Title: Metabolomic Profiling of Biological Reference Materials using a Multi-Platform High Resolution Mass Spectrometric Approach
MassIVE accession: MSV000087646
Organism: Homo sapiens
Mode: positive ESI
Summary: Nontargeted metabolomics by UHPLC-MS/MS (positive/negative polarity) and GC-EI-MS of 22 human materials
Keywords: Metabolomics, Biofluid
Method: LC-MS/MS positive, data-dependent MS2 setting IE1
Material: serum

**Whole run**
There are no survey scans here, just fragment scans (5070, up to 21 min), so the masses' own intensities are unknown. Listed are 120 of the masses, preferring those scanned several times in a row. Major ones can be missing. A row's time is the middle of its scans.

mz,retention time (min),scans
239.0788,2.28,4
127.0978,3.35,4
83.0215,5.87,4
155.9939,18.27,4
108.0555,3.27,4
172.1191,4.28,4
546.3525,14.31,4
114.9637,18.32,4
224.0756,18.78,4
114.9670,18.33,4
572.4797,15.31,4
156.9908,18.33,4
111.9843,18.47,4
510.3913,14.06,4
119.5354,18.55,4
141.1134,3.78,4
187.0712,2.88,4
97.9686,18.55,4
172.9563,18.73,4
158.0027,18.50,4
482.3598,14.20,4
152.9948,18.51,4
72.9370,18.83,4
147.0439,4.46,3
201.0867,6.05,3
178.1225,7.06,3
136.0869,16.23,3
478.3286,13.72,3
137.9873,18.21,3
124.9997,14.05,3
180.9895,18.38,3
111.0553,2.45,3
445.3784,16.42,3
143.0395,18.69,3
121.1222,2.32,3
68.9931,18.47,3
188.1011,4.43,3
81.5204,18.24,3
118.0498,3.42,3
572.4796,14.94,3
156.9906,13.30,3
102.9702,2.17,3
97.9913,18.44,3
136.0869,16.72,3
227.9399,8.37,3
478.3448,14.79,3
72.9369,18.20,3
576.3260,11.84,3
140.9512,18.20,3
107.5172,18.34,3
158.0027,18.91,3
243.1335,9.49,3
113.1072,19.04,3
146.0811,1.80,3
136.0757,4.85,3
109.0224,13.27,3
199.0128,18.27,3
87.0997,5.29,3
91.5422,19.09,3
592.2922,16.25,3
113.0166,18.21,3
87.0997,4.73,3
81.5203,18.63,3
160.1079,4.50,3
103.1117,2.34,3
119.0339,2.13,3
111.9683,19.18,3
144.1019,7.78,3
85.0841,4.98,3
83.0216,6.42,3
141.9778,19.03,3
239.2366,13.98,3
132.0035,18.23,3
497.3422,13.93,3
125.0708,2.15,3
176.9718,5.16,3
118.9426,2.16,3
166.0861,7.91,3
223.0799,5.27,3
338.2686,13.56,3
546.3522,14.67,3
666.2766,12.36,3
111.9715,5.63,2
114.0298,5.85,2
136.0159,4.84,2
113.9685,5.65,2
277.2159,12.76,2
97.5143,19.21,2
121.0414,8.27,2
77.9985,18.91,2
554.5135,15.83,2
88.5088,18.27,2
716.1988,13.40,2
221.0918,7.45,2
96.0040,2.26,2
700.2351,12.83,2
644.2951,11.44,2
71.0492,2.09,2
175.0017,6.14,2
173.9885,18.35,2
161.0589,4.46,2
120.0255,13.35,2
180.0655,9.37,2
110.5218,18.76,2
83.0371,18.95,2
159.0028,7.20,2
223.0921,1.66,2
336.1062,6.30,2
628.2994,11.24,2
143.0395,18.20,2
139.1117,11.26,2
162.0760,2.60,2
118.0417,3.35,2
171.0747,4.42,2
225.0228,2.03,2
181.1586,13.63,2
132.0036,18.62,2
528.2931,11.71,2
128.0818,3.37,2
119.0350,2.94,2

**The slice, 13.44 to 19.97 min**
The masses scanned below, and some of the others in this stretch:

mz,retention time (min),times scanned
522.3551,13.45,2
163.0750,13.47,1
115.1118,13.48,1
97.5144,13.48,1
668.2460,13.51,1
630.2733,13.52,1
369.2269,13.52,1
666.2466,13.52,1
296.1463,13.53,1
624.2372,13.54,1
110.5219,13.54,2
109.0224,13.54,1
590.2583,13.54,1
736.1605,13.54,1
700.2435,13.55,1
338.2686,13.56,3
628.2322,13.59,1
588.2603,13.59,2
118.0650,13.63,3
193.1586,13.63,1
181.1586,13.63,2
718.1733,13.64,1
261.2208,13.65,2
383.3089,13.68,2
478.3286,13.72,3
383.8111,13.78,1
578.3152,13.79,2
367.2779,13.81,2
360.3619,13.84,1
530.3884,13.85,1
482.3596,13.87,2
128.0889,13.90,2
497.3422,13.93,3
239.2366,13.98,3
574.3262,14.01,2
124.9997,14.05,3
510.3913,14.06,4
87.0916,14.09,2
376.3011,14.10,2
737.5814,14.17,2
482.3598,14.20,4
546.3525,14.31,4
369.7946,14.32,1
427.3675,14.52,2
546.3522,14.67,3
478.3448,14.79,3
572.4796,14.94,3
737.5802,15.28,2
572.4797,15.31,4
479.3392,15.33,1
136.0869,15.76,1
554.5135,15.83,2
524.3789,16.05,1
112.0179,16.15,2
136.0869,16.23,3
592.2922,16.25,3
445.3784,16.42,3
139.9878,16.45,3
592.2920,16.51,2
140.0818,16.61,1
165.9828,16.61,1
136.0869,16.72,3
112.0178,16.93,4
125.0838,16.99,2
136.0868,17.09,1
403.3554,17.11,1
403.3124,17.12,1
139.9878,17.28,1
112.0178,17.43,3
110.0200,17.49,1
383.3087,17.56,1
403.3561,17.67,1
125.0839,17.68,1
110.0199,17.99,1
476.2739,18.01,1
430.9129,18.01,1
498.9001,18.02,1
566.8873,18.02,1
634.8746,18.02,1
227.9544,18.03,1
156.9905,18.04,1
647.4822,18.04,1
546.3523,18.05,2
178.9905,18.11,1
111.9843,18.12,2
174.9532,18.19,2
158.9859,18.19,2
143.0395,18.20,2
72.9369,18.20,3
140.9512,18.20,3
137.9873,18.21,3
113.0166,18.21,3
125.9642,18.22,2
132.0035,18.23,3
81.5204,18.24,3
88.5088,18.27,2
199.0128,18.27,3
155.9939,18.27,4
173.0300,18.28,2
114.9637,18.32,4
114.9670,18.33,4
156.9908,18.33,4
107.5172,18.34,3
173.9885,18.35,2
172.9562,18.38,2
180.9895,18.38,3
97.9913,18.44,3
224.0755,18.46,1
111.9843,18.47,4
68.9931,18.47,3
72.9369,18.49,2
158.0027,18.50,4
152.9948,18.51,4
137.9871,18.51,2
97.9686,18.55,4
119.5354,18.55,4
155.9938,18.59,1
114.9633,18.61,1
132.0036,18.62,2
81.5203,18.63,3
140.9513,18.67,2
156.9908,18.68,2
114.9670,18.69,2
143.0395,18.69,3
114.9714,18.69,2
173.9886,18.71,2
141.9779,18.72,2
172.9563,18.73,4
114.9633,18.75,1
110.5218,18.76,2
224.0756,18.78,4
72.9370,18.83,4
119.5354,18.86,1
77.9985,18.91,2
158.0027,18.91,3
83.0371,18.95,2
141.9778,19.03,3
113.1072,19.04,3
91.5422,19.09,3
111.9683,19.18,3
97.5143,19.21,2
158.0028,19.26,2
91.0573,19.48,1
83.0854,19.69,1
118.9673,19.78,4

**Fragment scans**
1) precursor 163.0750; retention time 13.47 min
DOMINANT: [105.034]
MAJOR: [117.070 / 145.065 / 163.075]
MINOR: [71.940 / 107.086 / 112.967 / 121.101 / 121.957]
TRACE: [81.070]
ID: Likely formula C10H10O2 ([M+H]+, ion C10H11O2+).
Peak assignments: m/z 163.075 C10H11O2+ (precursor); m/z 145.065 C10H9O+ loss of H2O; m/z 117.070 C9H9+ loss of CH2O2; m/z 107.086 C8H11+ loss of C2O2; m/z 105.034 C7H5O+ loss of C3H6O
Possible structures for C10H10O2 [M+H]+ (probability): 0.06 Benzoylacetone, CC(=O)CC(=O)c1ccccc1; 0.03 4-oxo-4-phenylbutanal, O=CCCC(=O)c1ccccc1; 0.03 Allyl benzoate, C=CCOC(=O)c1ccccc1; 0.88 none of these

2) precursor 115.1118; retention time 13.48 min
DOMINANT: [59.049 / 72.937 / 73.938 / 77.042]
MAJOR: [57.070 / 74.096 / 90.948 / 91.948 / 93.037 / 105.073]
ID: Likely formula C7H14O ([M+H]+, ion C7H15O+). Much of the strong signal is not assigned to this ion.

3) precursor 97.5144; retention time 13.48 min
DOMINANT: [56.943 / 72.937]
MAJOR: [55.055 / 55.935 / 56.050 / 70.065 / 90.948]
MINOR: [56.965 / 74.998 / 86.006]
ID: Not annotated.

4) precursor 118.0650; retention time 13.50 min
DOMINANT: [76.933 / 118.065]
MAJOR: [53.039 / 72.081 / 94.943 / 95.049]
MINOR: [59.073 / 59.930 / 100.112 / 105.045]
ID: Ion formula C8H8N+; adduct and structure open.

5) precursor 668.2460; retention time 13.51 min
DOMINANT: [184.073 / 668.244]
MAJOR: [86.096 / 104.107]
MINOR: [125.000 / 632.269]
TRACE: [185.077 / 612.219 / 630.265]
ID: Small ions: 104.107 C5H14NO+, 86.096 C5H12N+. Possible markers: 104.107 (choline).

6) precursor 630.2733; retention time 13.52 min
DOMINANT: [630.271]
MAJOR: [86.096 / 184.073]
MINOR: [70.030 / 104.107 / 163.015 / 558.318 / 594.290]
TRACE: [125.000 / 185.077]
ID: Small ions: 104.107 C5H14NO+, 86.096 C5H12N+. Possible markers: 104.107 (choline).

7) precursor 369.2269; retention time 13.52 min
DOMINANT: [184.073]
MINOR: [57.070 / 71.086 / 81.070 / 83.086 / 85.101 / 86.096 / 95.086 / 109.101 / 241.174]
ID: Candidate ion formulas, none certain: C20H33O6+ 0.61. If C20H33O6+: peaks explained: 109.101 C8H13+, 95.086 C7H11+, 85.101 C6H13+, 83.086 C6H11+, 81.070 C6H9+, 71.086 C5H11+, 57.070 C4H9+.

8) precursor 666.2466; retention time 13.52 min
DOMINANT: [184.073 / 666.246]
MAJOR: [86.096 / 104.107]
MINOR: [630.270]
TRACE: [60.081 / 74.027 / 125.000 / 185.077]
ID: Small ions: 104.107 C5H14NO+, 86.096 C5H12N+. Possible markers: 104.107 (choline).

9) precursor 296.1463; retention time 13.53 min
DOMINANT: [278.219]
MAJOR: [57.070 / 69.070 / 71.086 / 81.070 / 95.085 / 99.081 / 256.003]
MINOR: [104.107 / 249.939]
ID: Ion formula probably C13H23NNaO5+. Another ion of the same compound would help confirm this.
Peak assignments: m/z 104.107 C5H14NO+; m/z 99.081 C6H11O+; m/z 95.085 C7H11+; m/z 81.070 C6H9+; m/z 71.086 C5H11+; m/z 69.070 C5H9+; m/z 57.070 C4H9+

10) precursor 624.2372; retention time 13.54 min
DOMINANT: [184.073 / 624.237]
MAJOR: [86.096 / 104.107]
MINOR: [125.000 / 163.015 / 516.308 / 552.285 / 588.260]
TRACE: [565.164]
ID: Losses from the precursor: HCl to 588.260. Small ions: 104.107 C5H14NO+, 86.096 C5H12N+. Possible markers: 104.107 (choline).

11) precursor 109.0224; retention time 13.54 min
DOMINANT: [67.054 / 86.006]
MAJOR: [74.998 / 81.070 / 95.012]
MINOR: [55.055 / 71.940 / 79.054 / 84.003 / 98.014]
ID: Unknown.

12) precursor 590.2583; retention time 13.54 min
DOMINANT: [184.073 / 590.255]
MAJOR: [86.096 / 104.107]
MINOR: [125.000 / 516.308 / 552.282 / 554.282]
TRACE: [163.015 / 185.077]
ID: Small ions: 104.107 C5H14NO+, 86.096 C5H12N+. Possible markers: 104.107 (choline).

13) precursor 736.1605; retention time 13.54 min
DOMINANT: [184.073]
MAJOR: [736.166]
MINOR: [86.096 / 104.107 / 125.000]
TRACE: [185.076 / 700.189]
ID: Small ions: 104.107 C5H14NO+, 86.096 C5H12N+.

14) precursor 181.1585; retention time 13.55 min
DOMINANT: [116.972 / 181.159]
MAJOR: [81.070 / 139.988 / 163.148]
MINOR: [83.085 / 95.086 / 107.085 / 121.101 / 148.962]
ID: Ion formula C12H21O+; adduct and structure open.

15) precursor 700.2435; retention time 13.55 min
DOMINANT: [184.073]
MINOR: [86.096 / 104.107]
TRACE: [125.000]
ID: Small ions: 104.107 C5H14NO+, 86.096 C5H12N+.

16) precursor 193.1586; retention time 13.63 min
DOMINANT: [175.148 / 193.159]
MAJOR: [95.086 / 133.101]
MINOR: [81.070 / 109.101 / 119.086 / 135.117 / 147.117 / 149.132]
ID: Ion formula C13H21O+; adduct and structure open.
Peak assignments: m/z 193.159 C13H21O+ (precursor); m/z 175.148 C13H19+ loss of H2O; m/z 149.132 C11H17+ loss of C2H4O; m/z 147.117 C11H15+ loss of C2H6O; m/z 135.117 C10H15+ loss of C3H6O; m/z 133.101 C10H13+ loss of C3H8O; m/z 119.086 C9H11+ loss of C4H10O; m/z 109.101 C8H13+ loss of C5H8O; m/z 95.086 C7H11+ loss of C6H10O; m/z 81.070 C6H9+

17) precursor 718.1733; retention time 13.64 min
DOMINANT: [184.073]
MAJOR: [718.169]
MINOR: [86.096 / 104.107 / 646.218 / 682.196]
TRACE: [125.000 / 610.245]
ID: Small ions: 104.107 C5H14NO+, 86.096 C5H12N+.

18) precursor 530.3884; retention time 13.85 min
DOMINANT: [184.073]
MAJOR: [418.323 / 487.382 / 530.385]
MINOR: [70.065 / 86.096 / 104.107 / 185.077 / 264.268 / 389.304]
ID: Losses from the precursor: HNCO to 487.382. Small ions: 104.107 C5H14NO+, 86.096 C5H12N+, 70.065 C4H8N+.

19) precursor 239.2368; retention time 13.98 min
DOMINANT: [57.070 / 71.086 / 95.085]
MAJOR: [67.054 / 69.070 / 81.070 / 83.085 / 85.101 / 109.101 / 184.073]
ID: Ion formula C16H31O+; adduct and structure open.
Peak assignments: m/z 109.101 C8H13+; m/z 95.085 C7H11+; m/z 85.101 C6H13+; m/z 83.085 C6H11+; m/z 81.070 C6H9+; m/z 71.086 C5H11+; m/z 69.070 C5H9+; m/z 67.054 C5H7+; m/z 57.070 C4H9+

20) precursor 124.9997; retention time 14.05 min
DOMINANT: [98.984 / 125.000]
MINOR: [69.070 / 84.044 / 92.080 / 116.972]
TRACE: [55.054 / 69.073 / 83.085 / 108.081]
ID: Ion formula C2H6O4P+; adduct and structure open. May be an in-source fragment.
Peak assignments: m/z 125.000 C2H6O4P+ (precursor); m/z 98.984 H4O4P+ loss of C2H2

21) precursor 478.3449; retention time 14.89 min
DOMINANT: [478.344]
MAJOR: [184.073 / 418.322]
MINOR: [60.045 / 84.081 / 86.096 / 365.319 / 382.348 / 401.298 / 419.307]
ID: Small ions: 86.096 C5H12N+, 84.081 C5H10N+, 60.045 C2H6NO+. Possible markers: 84.081 (lysine or pipecolate immonium).

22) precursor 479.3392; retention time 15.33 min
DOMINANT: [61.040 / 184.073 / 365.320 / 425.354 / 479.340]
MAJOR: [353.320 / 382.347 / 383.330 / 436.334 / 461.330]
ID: Losses from the precursor: H2O to 461.330, HNCO to 436.334.

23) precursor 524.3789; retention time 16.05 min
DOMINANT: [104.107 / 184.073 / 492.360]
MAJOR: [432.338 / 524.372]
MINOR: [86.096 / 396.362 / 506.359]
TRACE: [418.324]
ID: Small ions: 104.107 C5H14NO+, 86.096 C5H12N+. Possible markers: 104.107 (choline).

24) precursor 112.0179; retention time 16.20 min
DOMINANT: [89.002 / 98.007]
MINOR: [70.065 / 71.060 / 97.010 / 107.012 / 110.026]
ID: No annotation.

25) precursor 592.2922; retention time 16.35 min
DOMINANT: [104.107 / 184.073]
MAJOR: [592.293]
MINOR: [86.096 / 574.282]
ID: Small ions: 104.107 C5H14NO+. Possible markers: 104.107 (choline). Candidate ion formulas, none certain: C31H46NO8S+ 0.10.

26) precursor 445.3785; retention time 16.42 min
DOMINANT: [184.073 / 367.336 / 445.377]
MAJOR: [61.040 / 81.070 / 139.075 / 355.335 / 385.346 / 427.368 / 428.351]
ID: Losses from the precursor: H2O to 427.368. Small ions: 81.070 C6H9+.

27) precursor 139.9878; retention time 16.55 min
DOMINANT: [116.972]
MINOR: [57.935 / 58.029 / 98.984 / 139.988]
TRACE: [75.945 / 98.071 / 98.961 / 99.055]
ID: Reads as nickel adduct ion (NiC4H6N2+).

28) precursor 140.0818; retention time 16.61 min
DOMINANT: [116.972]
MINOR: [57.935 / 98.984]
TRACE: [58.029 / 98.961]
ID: Ion formula probably C6H10N3O+. This scan alone may not settle the call. Much of the strong signal is not assigned to this ion.

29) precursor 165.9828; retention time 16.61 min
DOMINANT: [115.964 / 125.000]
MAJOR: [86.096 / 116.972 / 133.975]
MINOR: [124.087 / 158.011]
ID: Likely inorganic or metal-containing ion.

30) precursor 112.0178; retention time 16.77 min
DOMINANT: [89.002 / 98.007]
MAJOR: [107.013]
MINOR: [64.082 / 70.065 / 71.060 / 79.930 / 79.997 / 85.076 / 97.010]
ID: No annotation.

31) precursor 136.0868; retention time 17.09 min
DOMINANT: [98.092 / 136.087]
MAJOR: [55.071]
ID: Ion formula probably C7H10N3+. This scan alone may not settle the call.

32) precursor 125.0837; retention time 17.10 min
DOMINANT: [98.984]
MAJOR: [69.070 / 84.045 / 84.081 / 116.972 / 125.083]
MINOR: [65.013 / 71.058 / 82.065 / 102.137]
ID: Small ions: 84.081 C5H10N+, 84.045 C4H6NO+, 82.065 C5H8N+, 69.070 C5H9+. Possible markers: 84.081 (lysine or pipecolate immonium), 84.045 (glutamate or glutamine fragment).

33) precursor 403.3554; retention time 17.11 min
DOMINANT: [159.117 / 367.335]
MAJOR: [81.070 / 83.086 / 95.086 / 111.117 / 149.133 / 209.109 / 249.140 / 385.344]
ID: Ion formula probably C27H47O2+. This spectrum alone may not be enough to confirm it.
Peak assignments: m/z 367.335 C27H43+ loss of 2 H2O; m/z 159.117 C12H15+; m/z 149.133 C11H17+; m/z 111.117 C8H15+; m/z 95.086 C7H11+; m/z 83.086 C6H11+; m/z 81.070 C6H9+
Possible structures for C27H46O2 [M+H]+ (probability): 0.21 CC(C)CCCC(C)C1CCC2C3CC4OC45CC(O)CCC5(C)C3CCC12C; 0.05 4beta-hydroxy-cholesterol (LMST01010014), CC(C)CCCC(C)C1CCC2C3CC=C4C(O)C(O)CCC4(C)C3CCC12C; 0.05 5Alpha-Cholestan-3Beta-Ol-6-One, CC(C)CCCC(C)C1CCC2C3CC(=O)C4CC(O)CCC4(C)C3CCC12C; 0.05 astropectenol D, CC(C)CCCC(C)C1CCC2C3=CCC4CC(O)CCC4(C)C3(O)CCC21C; 0.64 none of these

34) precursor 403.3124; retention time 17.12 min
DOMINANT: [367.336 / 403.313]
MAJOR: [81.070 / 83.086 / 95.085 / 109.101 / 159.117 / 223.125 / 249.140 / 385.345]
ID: Losses from the precursor: HCl to 367.336. Small ions: 159.117 C12H15+, 109.101 C8H13+, 95.085 C7H11+, 83.086 C6H11+, 81.070 C6H9+. Candidate ion formulas, none certain: C27H44Cl+ 0.11.

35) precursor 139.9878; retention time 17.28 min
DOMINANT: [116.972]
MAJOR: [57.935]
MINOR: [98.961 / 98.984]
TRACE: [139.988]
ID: Likely inorganic or metal-containing ion.

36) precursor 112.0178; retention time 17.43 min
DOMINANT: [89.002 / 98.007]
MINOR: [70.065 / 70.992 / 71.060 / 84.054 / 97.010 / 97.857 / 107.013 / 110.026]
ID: No annotation.

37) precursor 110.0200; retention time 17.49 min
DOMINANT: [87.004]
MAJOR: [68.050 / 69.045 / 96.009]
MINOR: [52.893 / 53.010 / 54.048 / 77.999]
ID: Likely inorganic or metal-containing ion. This scan alone may not settle the call.

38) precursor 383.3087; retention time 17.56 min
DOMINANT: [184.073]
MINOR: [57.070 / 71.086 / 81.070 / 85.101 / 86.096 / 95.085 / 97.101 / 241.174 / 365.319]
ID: Small ions: 95.085 C7H11+, 86.096 C5H12N+, 85.101 C6H13+, 81.070 C6H9+, 71.086 C5H11+, 57.070 C4H9+.

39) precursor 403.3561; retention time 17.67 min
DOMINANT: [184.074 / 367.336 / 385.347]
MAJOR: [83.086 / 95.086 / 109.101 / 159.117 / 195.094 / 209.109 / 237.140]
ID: Losses from the precursor: H2O to 385.347, 2 H2O to 367.336. Small ions: 159.117 C12H15+, 109.101 C8H13+, 95.086 C7H11+, 83.086 C6H11+.

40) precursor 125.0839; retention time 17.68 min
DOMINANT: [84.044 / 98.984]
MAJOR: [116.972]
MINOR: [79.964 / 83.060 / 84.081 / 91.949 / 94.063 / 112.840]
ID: Small ions: 84.081 C5H10N+, 84.044 C4H6NO+, 83.060 C4H7N2+. Possible markers: 84.044 (glutamate or glutamine fragment).

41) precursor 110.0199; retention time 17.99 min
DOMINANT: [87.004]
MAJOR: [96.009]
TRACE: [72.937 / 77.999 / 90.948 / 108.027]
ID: Likely inorganic or metal-containing ion.

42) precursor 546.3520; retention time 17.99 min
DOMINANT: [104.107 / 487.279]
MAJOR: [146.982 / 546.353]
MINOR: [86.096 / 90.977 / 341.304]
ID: Likely formula C26H54NO7P ([M+Na]+, ion C26H54NNaO7P+). Class: Glycerophospholipids.
Peak assignments: m/z 546.353 C26H54NNaO7P+ (precursor); m/z 487.279 C23H45NaO7P+ loss of C3H9N; m/z 341.304 C21H41O3+; m/z 146.982 C2H5NaO4P+; m/z 104.107 C5H14NO+; m/z 86.096 C5H12N+

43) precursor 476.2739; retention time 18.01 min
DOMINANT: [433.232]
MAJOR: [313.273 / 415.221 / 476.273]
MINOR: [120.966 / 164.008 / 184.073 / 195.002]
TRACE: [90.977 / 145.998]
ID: C21H44NO7P, seen as [M+Na]+: LPE 16:0. Branching and the place of the chain on the backbone are not determined.
Peak assignments: m/z 476.273 C21H44NNaO7P+ (precursor); m/z 433.232 C19H39NaO7P+ loss of C2H5N; m/z 415.221 C19H37NaO6P+ loss of C2H7NO; m/z 313.273 C19H37O3+; m/z 195.002 C3H9NaO6P+; m/z 164.008 C2H8NNaO4P+; m/z 145.998 C2H6NNaO3P+

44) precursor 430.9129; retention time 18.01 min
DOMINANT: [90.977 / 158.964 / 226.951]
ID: Likely salt cluster ion.

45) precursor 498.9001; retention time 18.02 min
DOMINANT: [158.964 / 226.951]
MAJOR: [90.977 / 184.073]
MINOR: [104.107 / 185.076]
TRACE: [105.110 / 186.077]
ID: Likely salt cluster ion.

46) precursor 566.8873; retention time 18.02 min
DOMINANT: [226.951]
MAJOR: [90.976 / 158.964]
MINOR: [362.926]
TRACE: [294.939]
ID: Likely salt cluster ion.

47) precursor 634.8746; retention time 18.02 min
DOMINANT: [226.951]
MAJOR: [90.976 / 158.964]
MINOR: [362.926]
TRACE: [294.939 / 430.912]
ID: Likely salt cluster ion.

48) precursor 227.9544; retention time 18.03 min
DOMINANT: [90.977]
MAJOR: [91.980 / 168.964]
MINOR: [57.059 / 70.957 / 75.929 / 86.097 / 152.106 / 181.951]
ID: Likely inorganic or metal-containing ion.

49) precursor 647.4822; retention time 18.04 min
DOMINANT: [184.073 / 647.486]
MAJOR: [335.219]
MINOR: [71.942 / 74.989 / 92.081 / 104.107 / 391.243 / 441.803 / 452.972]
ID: Small ions: 104.107 C5H14NO+. Possible markers: 104.107 (choline).

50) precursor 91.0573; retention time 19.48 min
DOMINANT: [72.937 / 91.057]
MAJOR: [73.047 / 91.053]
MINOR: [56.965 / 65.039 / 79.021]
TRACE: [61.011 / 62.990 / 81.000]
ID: Losses from the precursor: H2O to 73.047.

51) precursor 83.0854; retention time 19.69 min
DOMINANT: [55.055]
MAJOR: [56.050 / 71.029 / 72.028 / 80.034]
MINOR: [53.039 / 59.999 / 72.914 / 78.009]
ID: Ion formula C6H11+; adduct and structure open.

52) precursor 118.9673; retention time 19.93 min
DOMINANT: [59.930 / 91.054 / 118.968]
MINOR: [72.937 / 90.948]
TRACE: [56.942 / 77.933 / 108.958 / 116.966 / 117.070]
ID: Likely inorganic or metal-containing ion.

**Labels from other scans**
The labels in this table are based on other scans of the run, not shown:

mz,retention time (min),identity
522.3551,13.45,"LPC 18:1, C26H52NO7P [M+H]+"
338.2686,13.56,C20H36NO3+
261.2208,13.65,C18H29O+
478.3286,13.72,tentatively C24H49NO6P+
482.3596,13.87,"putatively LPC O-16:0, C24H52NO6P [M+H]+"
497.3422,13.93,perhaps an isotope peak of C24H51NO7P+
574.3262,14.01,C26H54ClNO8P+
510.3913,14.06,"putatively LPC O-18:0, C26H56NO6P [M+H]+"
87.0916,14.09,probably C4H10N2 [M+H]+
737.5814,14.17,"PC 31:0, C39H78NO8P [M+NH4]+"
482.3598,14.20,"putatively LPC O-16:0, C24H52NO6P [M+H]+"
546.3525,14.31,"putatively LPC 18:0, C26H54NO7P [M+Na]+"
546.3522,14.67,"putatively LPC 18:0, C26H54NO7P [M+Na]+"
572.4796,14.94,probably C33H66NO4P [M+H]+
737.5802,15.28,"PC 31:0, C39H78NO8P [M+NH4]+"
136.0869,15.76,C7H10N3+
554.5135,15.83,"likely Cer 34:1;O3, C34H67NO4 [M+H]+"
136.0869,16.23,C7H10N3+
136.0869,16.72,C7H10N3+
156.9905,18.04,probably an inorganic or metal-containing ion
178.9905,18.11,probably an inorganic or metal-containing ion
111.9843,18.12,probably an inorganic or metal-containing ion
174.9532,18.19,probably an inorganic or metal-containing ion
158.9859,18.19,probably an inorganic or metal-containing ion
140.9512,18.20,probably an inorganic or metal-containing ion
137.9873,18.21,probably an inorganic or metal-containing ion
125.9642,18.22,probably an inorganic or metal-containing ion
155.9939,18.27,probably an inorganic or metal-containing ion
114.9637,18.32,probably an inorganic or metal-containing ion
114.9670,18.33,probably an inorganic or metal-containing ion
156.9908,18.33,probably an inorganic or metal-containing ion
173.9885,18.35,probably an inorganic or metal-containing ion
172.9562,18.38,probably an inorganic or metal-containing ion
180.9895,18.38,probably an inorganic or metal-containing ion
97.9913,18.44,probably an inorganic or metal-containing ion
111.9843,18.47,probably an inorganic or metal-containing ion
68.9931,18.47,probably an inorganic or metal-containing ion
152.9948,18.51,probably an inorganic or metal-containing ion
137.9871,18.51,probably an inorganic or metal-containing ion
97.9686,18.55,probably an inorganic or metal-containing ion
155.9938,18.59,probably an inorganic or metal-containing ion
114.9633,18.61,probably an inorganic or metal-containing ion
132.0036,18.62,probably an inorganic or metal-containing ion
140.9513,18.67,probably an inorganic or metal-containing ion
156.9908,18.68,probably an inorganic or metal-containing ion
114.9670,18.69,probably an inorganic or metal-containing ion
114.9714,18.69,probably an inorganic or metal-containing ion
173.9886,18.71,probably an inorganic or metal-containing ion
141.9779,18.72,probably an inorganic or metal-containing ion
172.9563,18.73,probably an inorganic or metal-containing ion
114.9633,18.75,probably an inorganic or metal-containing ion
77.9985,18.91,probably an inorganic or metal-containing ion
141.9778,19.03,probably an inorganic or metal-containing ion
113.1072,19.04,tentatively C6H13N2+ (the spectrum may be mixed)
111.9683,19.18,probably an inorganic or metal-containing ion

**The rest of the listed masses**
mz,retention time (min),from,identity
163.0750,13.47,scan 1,probably C10H10O2 [M+H]+
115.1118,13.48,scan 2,probably C7H14O [M+H]+ (the spectrum may be mixed)
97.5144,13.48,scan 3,unassigned
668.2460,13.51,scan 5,unassigned
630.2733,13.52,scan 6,unassigned
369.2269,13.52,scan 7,unassigned
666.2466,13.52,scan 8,unassigned
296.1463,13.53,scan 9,tentatively C13H23NNaO5+
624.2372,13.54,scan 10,unassigned
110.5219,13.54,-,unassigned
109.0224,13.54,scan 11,unassigned
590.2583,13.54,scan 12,unassigned
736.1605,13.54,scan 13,unassigned
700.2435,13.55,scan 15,unassigned
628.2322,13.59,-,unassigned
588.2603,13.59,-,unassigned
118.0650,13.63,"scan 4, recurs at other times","probably C8H8N+ (perhaps background, or a peak's tail)"
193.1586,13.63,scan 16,C13H21O+
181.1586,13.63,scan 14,probably C12H21O+
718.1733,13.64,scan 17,unassigned
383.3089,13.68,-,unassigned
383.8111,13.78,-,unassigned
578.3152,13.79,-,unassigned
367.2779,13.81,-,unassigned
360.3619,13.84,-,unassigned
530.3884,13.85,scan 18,unassigned
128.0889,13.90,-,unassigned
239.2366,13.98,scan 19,C16H31O+
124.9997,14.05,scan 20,probably C2H6O4P+
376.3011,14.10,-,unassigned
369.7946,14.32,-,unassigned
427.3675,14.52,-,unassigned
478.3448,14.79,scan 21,unassigned
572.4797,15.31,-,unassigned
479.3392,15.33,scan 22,unassigned
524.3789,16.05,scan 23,unassigned
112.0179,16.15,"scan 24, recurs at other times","unassigned (perhaps background, or a peak's tail)"
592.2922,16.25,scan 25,unassigned
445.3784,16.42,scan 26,unassigned
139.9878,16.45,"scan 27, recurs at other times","probably a nickel adduct ion (perhaps background, or a peak's tail)"
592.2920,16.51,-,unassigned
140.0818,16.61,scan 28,tentatively C6H10N3O+ (the spectrum may be mixed)
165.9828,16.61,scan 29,probably an inorganic or metal-containing ion
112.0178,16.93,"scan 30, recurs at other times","unassigned (perhaps background, or a peak's tail)"
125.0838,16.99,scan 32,unassigned
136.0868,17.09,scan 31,tentatively C7H10N3+
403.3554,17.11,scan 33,tentatively C27H47O2+
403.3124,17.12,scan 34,unassigned
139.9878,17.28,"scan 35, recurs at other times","probably an inorganic or metal-containing ion (perhaps background, or a peak's tail)"
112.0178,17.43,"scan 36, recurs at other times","unassigned (perhaps background, or a peak's tail)"
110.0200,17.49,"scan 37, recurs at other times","probably an inorganic or metal-containing ion (perhaps background, or a peak's tail)"
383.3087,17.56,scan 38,unassigned
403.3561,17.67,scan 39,unassigned
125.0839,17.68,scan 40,unassigned
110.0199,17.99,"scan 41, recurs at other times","probably an inorganic or metal-containing ion (perhaps background, or a peak's tail)"
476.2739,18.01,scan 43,"putatively LPE 16:0, C21H44NO7P [M+Na]+"
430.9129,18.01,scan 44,probably a salt cluster ion
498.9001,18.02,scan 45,probably a salt cluster ion
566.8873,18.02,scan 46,probably a salt cluster ion
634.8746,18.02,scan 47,probably a salt cluster ion
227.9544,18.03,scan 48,probably an inorganic or metal-containing ion
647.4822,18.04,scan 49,unassigned
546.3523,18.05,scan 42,probably C26H54NO7P [M+Na]+
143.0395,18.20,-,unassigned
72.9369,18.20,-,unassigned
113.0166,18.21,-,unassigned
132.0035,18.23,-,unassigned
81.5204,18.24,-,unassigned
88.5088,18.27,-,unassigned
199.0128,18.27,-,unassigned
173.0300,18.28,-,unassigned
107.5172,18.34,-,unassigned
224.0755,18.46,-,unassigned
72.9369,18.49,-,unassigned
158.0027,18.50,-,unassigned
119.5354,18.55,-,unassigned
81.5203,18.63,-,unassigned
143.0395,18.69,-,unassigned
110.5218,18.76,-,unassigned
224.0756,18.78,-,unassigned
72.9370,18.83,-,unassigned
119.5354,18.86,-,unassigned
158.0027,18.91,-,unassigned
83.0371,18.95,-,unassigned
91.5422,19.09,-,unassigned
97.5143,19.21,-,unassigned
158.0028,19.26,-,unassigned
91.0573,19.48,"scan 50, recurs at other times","unassigned (perhaps background, or a peak's tail)"
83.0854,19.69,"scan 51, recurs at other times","probably C6H11+ (perhaps background, or a peak's tail)"
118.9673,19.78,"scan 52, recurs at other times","probably an inorganic or metal-containing ion (perhaps background, or a peak's tail)"